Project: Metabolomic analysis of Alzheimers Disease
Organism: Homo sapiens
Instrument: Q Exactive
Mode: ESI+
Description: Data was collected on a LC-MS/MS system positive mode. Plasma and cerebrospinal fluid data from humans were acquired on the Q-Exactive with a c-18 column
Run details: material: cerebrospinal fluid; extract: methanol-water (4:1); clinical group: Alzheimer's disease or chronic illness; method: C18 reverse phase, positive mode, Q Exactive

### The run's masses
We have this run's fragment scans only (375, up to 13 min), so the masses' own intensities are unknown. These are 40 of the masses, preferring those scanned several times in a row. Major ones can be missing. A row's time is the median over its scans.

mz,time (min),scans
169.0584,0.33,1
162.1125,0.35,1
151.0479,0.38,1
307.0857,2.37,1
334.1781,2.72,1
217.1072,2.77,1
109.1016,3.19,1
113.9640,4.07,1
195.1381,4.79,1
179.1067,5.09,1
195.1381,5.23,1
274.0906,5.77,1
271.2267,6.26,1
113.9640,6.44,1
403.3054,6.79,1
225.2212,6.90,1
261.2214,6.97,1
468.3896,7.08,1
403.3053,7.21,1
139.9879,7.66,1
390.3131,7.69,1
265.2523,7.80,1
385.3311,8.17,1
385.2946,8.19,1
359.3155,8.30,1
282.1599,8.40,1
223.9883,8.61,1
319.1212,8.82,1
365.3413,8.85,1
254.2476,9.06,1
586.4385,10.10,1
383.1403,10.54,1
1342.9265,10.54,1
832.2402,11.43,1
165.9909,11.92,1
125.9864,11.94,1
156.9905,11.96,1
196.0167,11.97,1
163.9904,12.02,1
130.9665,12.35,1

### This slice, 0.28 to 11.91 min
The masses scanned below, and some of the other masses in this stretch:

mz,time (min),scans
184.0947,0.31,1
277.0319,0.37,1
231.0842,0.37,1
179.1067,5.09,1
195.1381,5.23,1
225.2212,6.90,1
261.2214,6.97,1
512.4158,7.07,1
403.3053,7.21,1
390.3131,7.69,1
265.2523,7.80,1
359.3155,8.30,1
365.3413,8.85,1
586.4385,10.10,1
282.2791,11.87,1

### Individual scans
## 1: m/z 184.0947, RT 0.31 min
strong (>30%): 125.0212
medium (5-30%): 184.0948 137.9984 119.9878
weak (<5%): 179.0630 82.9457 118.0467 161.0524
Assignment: Likely Carnitine, C[N+](C)(C)CC(O)CC(=O)O (C7H15NO3, [M+Na]+).
Ranked candidates for C7H16NO3 [M+Na]+:
Carnitine, C[N+](C)(C)CC(O)CC(=O)O (0.78)
something else (0.22)
Assigned peaks:
m/z 125.0212 C4H6NaO3+
m/z 184.0948 precursor

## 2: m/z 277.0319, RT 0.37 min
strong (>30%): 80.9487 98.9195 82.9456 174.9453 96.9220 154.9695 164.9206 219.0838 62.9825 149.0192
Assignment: Likely inorganic or metal-containing ion.

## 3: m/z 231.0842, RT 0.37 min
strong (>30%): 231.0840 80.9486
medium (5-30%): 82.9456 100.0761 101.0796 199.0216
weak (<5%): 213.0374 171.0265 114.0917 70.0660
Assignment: Low-mass fragments fit 100.0761 C5H10NO+.

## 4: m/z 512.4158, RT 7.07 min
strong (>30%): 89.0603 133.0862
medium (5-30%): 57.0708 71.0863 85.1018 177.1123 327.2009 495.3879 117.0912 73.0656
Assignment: [M+NH4]+ of C26H54O8; a weak lead is Dodecylheptaglycol, CCCCCCCCCCCCOCCOCCOCCOCCOCCOCCOCCO or something close to it. Class: Organooxygen compounds.
Assigned peaks:
m/z 57.0708 C4H9+
m/z 71.0863 C5H11+
m/z 73.0656 C4H9O+
m/z 85.1018 C6H13+
m/z 89.0603 C4H9O2+
m/z 117.0912 C6H13O2+
m/z 133.0862 C6H13O3+
m/z 177.1123 C8H17O4+

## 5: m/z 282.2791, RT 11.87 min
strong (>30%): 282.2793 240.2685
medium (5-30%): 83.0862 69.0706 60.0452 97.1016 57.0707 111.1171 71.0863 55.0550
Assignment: Composition C18H36NO+; not identified further.
Ranked candidates:
N-[(E)-hexadec-2-enyl]acetamide, CCCCCCCCCCCCCC=CCNC(C)=O as [M+H]+ (0.44)
N-[(2S,3R)-3-hydroxyhexadecan-2-yl]acetamide, CCCCCCCCCCCCCC(O)C(C)NC(C)=O as [M+H-H2O]+ (0.08)
something else (0.48)
Assigned peaks:
m/z 55.0550 C4H7+
m/z 57.0707 C4H9+
m/z 60.0452 C2H6NO+
m/z 69.0706 C5H9+
m/z 71.0863 C5H11+
m/z 83.0862 C6H11+
m/z 97.1016 C7H13+
m/z 111.1171 C8H15+
m/z 282.2793 precursor

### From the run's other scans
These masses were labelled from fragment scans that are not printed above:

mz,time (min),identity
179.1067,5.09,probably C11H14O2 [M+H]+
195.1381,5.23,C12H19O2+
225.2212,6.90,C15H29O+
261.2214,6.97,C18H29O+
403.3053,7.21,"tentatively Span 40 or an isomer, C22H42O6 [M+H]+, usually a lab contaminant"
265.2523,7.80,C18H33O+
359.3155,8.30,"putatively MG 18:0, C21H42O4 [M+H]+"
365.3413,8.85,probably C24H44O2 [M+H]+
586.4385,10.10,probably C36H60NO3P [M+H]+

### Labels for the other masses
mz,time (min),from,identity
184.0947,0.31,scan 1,"likely Carnitine, C7H15NO3 [M+Na]+"
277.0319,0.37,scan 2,probably an inorganic or metal-containing ion
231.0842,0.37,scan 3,not assigned
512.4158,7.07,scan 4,"tentatively Dodecylheptaglycol or an isomer, C26H54O8 [M+NH4]+, usually a lab contaminant"
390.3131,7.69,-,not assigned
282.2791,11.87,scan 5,C18H36NO+